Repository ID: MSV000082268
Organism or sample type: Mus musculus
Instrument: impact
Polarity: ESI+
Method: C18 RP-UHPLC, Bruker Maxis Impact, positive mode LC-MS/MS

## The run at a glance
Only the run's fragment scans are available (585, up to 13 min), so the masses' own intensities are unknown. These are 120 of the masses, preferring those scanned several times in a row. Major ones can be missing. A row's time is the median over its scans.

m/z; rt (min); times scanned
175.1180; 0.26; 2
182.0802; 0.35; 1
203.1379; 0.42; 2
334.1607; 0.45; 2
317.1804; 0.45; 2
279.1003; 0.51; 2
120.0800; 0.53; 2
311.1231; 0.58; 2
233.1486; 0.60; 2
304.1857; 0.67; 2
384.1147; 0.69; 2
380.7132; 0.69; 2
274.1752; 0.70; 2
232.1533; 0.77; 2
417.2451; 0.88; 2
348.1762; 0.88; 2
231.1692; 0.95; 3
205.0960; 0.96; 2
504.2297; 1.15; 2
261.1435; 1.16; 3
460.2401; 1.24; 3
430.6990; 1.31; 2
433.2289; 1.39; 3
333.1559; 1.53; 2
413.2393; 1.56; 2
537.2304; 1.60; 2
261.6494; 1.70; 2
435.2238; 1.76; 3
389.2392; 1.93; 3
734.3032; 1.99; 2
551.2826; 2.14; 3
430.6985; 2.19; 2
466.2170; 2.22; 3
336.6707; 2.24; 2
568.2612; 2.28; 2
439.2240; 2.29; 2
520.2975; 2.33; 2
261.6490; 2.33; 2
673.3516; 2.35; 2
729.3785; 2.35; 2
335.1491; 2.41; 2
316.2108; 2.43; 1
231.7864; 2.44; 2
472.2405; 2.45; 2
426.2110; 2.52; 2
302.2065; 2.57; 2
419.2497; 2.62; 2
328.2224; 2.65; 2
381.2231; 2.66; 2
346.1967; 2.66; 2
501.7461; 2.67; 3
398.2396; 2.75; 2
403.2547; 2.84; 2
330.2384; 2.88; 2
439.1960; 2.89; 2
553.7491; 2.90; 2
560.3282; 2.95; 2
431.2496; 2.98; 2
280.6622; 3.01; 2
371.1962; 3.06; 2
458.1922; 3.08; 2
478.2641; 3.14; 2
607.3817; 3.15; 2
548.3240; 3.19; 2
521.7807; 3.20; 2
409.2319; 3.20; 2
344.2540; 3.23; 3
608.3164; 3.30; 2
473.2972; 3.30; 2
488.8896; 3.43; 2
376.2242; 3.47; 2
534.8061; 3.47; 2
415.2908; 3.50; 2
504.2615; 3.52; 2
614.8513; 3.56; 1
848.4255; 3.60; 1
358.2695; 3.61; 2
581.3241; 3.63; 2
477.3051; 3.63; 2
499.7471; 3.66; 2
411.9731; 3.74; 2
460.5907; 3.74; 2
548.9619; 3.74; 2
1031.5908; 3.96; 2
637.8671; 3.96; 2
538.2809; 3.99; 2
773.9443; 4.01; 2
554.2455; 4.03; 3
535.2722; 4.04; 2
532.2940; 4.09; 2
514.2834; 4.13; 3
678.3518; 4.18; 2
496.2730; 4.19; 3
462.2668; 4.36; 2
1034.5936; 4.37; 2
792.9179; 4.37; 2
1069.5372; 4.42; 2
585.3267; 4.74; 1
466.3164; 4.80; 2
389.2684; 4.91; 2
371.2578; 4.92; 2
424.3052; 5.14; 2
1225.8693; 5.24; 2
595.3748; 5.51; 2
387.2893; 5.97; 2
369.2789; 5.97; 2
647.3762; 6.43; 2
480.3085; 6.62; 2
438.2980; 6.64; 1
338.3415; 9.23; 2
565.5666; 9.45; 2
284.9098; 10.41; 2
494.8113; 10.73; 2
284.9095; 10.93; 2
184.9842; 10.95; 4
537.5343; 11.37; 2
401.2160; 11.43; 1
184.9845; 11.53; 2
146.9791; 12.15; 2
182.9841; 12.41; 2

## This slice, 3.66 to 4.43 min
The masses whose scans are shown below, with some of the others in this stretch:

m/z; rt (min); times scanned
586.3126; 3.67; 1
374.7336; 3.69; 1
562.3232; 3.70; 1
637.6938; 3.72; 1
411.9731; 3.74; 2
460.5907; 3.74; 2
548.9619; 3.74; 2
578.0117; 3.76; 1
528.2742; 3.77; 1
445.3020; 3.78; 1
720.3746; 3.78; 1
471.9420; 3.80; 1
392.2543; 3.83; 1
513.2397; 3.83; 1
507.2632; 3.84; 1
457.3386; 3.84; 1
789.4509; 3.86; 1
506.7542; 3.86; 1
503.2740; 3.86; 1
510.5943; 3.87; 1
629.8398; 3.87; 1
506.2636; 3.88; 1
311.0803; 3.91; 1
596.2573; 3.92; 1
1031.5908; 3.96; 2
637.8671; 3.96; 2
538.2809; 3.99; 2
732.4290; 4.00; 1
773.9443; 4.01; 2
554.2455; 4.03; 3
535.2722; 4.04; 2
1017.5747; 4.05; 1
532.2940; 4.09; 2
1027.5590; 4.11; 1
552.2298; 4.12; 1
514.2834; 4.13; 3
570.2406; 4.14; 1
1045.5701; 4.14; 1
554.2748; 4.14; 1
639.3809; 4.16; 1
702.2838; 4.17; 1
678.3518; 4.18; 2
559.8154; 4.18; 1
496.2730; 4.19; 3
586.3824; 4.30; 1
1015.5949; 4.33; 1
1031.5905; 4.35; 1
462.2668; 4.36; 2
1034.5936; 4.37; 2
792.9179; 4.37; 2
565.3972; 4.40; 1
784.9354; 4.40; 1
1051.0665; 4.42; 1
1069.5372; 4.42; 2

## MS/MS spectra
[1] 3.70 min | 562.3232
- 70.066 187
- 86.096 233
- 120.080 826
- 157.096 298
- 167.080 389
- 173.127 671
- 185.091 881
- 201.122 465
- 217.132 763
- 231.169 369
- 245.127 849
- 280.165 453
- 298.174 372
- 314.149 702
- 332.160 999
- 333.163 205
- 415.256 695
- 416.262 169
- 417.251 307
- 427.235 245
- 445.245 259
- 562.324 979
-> Mass differences fit C6H10O4 to 416.262. Fragments with one fitting formula: 167.080 C8H11N2O2+, 157.096 C7H13N2O2+, 86.096 C5H12N+. Ranked ion formulas (unconfirmed): C28H44N5O7+, score 0.08. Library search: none.

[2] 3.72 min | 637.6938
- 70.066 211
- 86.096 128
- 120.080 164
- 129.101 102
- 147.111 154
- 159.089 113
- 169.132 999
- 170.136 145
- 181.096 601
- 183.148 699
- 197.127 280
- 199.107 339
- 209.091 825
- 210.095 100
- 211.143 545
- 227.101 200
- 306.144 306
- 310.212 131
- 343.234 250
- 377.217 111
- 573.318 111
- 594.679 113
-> Fragments with one fitting formula: 169.132 C9H17N2O+, 86.096 C5H12N+. Formula: undetermined. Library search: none.

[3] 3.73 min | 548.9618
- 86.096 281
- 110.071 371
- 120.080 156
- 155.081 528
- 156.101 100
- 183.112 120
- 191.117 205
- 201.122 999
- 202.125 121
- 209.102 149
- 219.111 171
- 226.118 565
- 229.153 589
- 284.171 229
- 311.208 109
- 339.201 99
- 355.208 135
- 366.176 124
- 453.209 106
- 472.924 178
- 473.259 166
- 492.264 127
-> Fragments with one fitting formula: 155.081 C7H11N2O2+, 86.096 C5H12N+. Formula: undetermined. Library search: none.

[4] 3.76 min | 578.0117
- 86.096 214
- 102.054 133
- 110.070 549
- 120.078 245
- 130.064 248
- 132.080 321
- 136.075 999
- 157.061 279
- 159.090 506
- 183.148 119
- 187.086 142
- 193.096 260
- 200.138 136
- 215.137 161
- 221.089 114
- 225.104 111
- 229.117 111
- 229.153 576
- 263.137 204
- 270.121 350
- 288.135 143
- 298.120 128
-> Fragments with one fitting formula: 159.090 C10H11N2+, 136.075 C8H10NO+, 132.080 C9H10N+, 130.064 C9H8N+, 110.070 C5H8N3+, 102.054 C4H8NO2+, 86.096 C5H12N+. Formula: undetermined. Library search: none.

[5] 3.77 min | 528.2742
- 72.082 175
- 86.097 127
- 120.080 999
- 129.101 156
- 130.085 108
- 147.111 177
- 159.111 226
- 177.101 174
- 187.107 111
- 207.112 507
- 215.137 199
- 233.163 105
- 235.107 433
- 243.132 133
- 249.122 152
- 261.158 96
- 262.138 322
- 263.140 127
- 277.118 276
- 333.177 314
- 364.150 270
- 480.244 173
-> Fragments with one fitting formula: 147.111 C6H15N2O2+, 86.097 C5H12N+. Formula: undetermined. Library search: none.

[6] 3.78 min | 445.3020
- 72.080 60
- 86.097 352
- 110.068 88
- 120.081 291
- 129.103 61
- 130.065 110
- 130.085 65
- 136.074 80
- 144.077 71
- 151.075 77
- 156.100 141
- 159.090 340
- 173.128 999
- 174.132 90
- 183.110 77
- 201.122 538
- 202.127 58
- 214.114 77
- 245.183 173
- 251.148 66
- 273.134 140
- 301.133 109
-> Likely formula C21H40N4O6 ([M+H]+, ion C21H41N4O6+). This scan alone may not settle the call. Confidence 0.89.
Fragment ions: 72.080 C4H10N+; 130.085 C6H12NO2+; 136.074 C8H10NO+; 144.077 C5H10N3O2+; 151.075 C9H11O2+; 156.100 C8H14NO2+; 173.128 C8H17N2O2+; 201.122 C9H17N2O3+; 251.148 C11H23O6+

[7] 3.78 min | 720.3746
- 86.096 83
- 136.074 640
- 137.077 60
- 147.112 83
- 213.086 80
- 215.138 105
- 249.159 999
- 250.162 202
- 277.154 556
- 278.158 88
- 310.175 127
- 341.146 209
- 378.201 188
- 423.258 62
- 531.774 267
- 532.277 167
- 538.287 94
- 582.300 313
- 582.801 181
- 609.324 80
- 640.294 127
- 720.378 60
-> C40H47FN9O3+ fits the precursor's mass; [M+H]+ of C40H46FN9O3. Structure not assigned.
Fragment ions: 86.096 C5H12N+; 147.112 C6H15N2O2+; 213.086 C10H9N6+; 215.138 C10H19N2O3+; 277.154 C15H21N2O3+; 310.175 C16H20N7+; 423.258 C22H31N8O+; 582.300 C38H37FN5+; 609.324 C34H41N8O3+; 640.294 C39H37FN6O2+•; 720.378 precursor

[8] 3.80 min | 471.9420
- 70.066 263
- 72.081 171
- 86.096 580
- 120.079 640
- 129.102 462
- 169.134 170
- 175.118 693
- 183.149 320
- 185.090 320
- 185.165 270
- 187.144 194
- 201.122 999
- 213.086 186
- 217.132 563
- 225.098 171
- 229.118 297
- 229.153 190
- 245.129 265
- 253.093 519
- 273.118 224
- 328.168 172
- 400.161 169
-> Fragments with one fitting formula: 86.096 C5H12N+. Formula: undetermined. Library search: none.

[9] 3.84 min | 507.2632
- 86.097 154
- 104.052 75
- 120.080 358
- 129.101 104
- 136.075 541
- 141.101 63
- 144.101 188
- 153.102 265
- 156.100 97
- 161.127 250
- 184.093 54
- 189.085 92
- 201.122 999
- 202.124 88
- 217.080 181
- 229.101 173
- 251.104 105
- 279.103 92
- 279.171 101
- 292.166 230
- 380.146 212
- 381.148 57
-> Tentative composition C25H39N4O5S+. Confidence 0.56.
Fragment ions: 104.052 C4H10NS+; 136.075 C8H10NO+; 141.101 C7H13N2O+; 144.101 C7H14NO2+; 153.102 C8H13N2O+; 161.127 C7H17N2O2+; 189.085 C7H13N2O4+; 201.122 C9H17N2O3+; 217.080 C8H13N2O5+; 279.103 C15H19O3S+; 292.166 C12H26N3O3S+

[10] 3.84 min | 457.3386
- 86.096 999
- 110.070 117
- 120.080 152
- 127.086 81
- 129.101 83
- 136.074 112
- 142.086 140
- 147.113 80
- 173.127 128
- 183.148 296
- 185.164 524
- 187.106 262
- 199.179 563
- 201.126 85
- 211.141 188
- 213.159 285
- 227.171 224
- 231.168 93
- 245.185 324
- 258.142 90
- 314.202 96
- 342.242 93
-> Likely formula C23H44N4O5 ([M+H]+, ion C23H45N4O5+). Confidence 0.95.
Fragment ions: 86.096 C5H12N+; 110.070 C5H8N3+; 127.086 C6H11N2O+; 136.074 C8H10NO+; 142.086 C7H12NO2+; 173.127 C8H17N2O2+; 183.148 C10H19N2O+; 185.164 C10H21N2O+; 187.106 C8H15N2O3+; 199.179 C11H23N2O+; 201.126 C14H17O+; 213.159 C11H21N2O2+; 231.168 C11H23N2O3+; 245.185 C12H25N2O3+; 258.142 C11H20N3O4+

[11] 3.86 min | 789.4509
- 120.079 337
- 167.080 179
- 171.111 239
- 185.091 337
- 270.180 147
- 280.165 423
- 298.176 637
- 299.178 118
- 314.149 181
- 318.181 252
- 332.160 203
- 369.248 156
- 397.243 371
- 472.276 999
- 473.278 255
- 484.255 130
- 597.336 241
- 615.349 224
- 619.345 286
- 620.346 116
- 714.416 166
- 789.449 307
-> Likely formula C38H60N8O10 ([M+H]+, ion C38H61N8O10+). Confidence 0.96. Class: Polypeptides.
Fragment ions: 167.080 C8H11N2O2+; 171.111 C8H15N2O2+; 185.091 C8H13N2O3+; 270.180 C13H24N3O3+; 314.149 C17H20N3O3+; 332.160 C18H18N7+; 714.416 C36H56N7O8+ (loss of C2H5NO2); 789.449 precursor

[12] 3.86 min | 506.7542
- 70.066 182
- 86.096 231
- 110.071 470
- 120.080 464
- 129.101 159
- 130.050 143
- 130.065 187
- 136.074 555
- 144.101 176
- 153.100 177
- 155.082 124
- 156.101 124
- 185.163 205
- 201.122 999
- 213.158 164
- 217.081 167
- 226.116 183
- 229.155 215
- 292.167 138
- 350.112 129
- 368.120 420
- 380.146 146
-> Fragments with one fitting formula: 144.101 C7H14NO2+, 110.071 C5H8N3+, 86.096 C5H12N+. Formula: undetermined. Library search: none.

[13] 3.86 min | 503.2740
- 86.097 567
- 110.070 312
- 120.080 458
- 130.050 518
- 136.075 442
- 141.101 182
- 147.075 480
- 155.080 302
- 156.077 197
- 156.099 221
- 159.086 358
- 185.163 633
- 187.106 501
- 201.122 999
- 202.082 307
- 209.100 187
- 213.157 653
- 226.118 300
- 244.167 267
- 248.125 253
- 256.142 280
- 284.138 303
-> Fragments with one fitting formula: 147.075 C5H11N2O3+, 110.070 C5H8N3+. Formula: undetermined. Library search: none.

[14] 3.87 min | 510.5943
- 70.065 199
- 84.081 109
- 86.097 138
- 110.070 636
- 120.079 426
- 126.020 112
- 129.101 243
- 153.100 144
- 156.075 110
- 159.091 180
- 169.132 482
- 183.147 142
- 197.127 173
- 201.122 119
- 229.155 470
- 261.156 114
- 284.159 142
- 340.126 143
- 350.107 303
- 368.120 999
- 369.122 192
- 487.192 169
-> Fragments with one fitting formula: 159.091 C10H11N2+, 156.075 C6H10N3O2+, 110.070 C5H8N3+, 70.065 C4H8N+. Formula: undetermined. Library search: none.

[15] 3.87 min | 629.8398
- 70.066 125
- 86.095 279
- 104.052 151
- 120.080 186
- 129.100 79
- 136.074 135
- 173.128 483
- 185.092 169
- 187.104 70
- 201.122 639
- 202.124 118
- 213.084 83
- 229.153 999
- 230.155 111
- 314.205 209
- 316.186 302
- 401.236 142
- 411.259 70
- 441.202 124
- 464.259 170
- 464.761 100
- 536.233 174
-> Fragments with one fitting formula: 86.095 C5H12N+. Formula: undetermined. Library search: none.

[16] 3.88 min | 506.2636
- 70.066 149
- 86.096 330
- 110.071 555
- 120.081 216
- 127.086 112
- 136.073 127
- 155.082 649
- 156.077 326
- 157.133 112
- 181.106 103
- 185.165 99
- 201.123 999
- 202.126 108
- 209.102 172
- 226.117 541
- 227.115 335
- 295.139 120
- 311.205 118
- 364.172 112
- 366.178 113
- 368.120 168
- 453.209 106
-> Fragments with one fitting formula: 157.133 C8H17N2O+, 127.086 C6H11N2O+, 110.071 C5H8N3+, 86.096 C5H12N+. Formula: undetermined. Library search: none.

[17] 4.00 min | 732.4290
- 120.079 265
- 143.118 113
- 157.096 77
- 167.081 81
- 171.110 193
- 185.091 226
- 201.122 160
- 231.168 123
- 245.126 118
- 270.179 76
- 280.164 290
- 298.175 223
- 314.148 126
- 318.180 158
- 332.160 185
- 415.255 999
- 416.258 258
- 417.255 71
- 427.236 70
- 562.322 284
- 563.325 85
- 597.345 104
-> Likely formula C36H57N7O9 ([M+H]+, ion C36H58N7O9+). Confidence 0.92.
Fragment ions: 143.118 C7H15N2O+; 157.096 C7H13N2O2+; 167.081 C8H11N2O2+; 185.091 C8H13N2O3+; 201.122 C9H17N2O3+; 231.168 C11H23N2O3+; 245.126 C14H17N2O2+; 270.179 C13H24N3O3+; 280.164 C14H22N3O3+; 314.148 C17H20N3O3+; 318.180 C17H24N3O3+; 332.160 C18H18N7+; 417.255 C15H37N4O9+; 597.345 C29H49N4O9+

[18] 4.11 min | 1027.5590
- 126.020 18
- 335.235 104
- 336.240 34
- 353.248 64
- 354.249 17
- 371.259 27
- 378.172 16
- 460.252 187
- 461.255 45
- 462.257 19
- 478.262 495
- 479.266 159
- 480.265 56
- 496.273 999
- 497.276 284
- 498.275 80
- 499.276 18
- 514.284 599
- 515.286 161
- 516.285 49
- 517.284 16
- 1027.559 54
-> Ion formula C52H87N2O14S2+; adduct and structure open. Confidence 0.99. Class: Steroids and steroid derivatives.
Fragment ions: 353.248 C21H37O2S+; 1027.559 precursor

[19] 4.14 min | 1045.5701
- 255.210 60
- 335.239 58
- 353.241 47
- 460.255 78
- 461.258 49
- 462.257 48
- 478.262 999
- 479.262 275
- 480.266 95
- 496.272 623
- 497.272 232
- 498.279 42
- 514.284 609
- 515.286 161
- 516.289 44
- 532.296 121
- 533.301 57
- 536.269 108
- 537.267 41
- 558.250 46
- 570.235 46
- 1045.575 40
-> Tentative composition C52H89N2O15S2+. Another ion of the same compound would help confirm this. Confidence 0.87.
Fragment ions: 255.210 C19H27+; 353.241 C19H33N2O4+; 460.255 C19H42NO9S+; 498.279 C33H40NOS+; 1045.575 precursor

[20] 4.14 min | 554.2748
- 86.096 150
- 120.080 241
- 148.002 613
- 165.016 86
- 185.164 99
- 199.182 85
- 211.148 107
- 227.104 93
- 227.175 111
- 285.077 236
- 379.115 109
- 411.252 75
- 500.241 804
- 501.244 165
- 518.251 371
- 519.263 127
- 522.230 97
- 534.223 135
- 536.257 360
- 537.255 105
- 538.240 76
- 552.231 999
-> Likely formula C26H45NO8S ([M+Na]+, ion C26H45NNaO8S+). Confidence 0.80. Class: Steroids and steroid derivatives.
Fragment ions: 86.096 C5H12N+; 165.016 C8H5O4+; 285.077 C13H17O5S+; 379.115 C17H24NaO6S+; 411.252 C21H40NaO4S+; 538.240 C25H41NNaO8S+ (loss of CH4)
Possible structures for C26H45NO8S [M+Na]+ (probability): CC(CC(O)C(=O)NCCS(=O)(=O)O)C1CCC2C3C(O)CC4CC(O)CCC4(C)C3CC(O)C12C 0.15; CC(CC(O)C(=O)NCCS(=O)(=O)O)C1CCC2C3C(O)C(O)C4CC(O)CCC4(C)C3CCC12C (in silico) 0.04; CC(CC(O)C(=O)NCCS(=O)(=O)O)C1CC(O)C2C3C(O)CC4CC(O)CCC4(C)C3CCC12C 0.04; not listed 0.77

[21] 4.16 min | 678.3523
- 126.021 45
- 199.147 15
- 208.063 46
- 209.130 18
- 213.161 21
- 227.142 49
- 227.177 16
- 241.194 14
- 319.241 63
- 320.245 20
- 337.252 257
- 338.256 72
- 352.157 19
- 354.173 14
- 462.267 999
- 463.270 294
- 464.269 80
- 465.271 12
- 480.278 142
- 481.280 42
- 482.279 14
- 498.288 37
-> Likely formula C32H55NO12S ([M+H]+, ion C32H56NO12S+). Confidence 0.95. Class: Steroids and steroid derivatives.
Fragment ions: 126.021 C2H8NO3S+; 208.063 C7H14NO4S+; 227.142 C16H19O+; 319.241 C24H31+; 337.252 C24H33O+; 462.267 C22H40NO9+; 480.278 C22H42NO10+
Possible structures for C32H55NO12S [M+H]+ (probability): CC(CCC(=O)NCCS(=O)(=O)O)C1CCC2C3C(O)CC4CC(OC5OC(CO)C(O)C(O)C5O)CCC4(C)C3CC(O)C12C 0.43; not listed 0.57

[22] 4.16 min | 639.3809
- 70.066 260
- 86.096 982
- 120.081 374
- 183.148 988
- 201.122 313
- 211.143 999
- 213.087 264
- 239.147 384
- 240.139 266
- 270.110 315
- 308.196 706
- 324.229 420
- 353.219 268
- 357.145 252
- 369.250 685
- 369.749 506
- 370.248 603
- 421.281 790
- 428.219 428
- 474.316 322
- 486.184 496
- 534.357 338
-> Fragments with one fitting formula: 86.096 C5H12N+. Formula: undetermined. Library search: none.

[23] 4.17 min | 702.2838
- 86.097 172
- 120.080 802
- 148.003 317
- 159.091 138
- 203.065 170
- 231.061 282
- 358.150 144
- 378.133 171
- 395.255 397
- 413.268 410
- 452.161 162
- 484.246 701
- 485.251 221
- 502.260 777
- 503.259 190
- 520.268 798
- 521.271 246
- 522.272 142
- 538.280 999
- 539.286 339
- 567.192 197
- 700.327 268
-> Fragments with one fitting formula: 159.091 C10H11N2+. Formula: undetermined. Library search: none.

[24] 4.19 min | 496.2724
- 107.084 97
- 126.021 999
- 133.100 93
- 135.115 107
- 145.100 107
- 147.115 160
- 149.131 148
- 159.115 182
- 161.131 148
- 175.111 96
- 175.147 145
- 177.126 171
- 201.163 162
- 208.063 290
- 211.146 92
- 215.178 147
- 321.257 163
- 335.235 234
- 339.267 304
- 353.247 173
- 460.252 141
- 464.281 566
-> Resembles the [M+H]+ spectrum of Taurochenodeoxycholic acid (CC(CCC(=O)NCCS(=O)(=O)O)C1CCC2C3C(O)CC4CC(O)CCC4(C)C3CCC12C, m/z 500.3040); the precursor differs by -H4. 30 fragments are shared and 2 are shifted. Likely C26H41NO6S, observed as [M+H]+. The scaffold is a hypothesis.
Fragment ions: 107.084 C8H11+; 126.021 C2H8NO3S+; 133.100 C10H13+; 135.115 C10H15+; 145.100 C11H13+; 147.115 C11H15+; 149.131 C11H17+; 159.115 C12H15+; 161.131 C12H17+; 175.147 C13H19+; 177.126 C12H17O+; 201.163 C15H21+; 208.063 C7H14NO4S+; 215.178 C16H23+; 321.257 C24H33+; 335.235 C24H31O+; 339.267 C24H35O+

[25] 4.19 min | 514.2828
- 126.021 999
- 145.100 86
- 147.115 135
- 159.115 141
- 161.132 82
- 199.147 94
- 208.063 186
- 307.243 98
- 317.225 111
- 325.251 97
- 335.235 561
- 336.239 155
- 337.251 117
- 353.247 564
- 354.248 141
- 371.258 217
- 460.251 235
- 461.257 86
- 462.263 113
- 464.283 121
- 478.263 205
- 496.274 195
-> Ion formula C26H44NO7S+; adduct and structure open. Confidence 1.00. Class: Steroids and steroid derivatives.
Fragment ions: 126.021 C2H8NO3S+; 145.100 C11H13+; 147.115 C11H15+; 159.115 C12H15+; 161.132 C12H17+; 199.147 C15H19+; 208.063 C7H14NO4S+; 307.243 C20H35S+; 317.225 C24H29+; 325.251 C23H33O+; 335.235 C24H31O+; 337.251 C24H33O+; 353.247 C21H37O2S+; 371.258 C21H39O3S+

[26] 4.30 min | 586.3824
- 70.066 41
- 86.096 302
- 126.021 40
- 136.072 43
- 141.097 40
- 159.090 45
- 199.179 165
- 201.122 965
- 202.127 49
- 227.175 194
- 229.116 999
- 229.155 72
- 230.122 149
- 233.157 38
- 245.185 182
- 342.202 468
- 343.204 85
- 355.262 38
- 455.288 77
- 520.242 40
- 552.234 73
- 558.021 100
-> Likely formula C28H51N5O8 ([M+H]+, ion C28H52N5O8+). Confidence 0.97.
Fragment ions: 86.096 C5H12N+; 159.090 C10H11N2+; 199.179 C11H23N2O+; 201.122 C9H17N2O3+; 229.116 C10H17N2O4+; 245.185 C12H25N2O3+; 342.202 C18H30O6+•; 455.288 C27H39N2O4+

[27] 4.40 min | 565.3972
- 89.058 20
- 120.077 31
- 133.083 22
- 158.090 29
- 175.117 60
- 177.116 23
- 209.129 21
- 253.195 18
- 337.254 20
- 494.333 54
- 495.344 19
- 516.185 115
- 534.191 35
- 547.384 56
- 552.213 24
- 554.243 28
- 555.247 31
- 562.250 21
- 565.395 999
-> Mass differences fit H2O to 547.384. Fragments with one fitting formula: 89.058 C4H9O2+. Formula: undetermined. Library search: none.

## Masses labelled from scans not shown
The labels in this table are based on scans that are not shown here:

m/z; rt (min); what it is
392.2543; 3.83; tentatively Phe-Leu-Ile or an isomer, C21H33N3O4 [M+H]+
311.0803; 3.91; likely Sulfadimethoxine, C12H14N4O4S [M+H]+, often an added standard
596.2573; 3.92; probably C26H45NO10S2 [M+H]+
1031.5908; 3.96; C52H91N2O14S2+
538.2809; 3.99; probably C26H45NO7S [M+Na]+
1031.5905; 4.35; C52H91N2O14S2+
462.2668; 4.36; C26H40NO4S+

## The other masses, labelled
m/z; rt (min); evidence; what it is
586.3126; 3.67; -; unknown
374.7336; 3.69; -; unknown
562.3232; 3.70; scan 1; unknown
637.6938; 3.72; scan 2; unknown
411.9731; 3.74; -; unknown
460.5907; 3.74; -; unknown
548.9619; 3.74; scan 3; unknown
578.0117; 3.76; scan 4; unknown
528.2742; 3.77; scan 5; unknown
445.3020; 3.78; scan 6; probably C21H40N4O6 [M+H]+
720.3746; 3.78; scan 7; probably C40H46FN9O3 [M+H]+
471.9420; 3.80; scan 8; unknown
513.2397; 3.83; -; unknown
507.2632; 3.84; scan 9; tentatively C25H39N4O5S+
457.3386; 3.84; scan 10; probably C23H44N4O5 [M+H]+
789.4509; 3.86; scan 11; probably C38H60N8O10 [M+H]+
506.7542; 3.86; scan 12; unknown
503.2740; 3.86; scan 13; unknown
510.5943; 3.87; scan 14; unknown
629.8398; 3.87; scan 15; unknown
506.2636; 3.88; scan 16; unknown
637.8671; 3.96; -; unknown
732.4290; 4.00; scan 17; probably C36H57N7O9 [M+H]+
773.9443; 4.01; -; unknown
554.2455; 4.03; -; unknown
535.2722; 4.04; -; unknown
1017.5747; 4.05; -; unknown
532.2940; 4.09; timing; probably [M+H]+ of the molecule that gives 554.2748 (C26H45NO8S)
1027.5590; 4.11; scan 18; C52H87N2O14S2+
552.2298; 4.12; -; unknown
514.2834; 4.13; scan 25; C26H44NO7S+
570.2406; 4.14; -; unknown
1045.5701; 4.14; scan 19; tentatively C52H89N2O15S2+
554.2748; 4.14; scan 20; probably C26H45NO8S [M+Na]+
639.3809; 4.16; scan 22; unknown
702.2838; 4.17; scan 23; unknown
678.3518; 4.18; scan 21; probably C32H55NO12S [M+H]+
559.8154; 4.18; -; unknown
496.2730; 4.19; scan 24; probably C26H41NO6S [M+H]+
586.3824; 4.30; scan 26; probably C28H51N5O8 [M+H]+
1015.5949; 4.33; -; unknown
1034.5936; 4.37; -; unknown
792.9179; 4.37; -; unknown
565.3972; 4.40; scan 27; unknown
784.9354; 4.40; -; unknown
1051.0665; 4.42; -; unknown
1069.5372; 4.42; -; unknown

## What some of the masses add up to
- At 4.14 min, 2 masses probably come from one molecule, C26H45NO8S: 554.2748 [M+Na]+ and 532.2940 [M+H]+.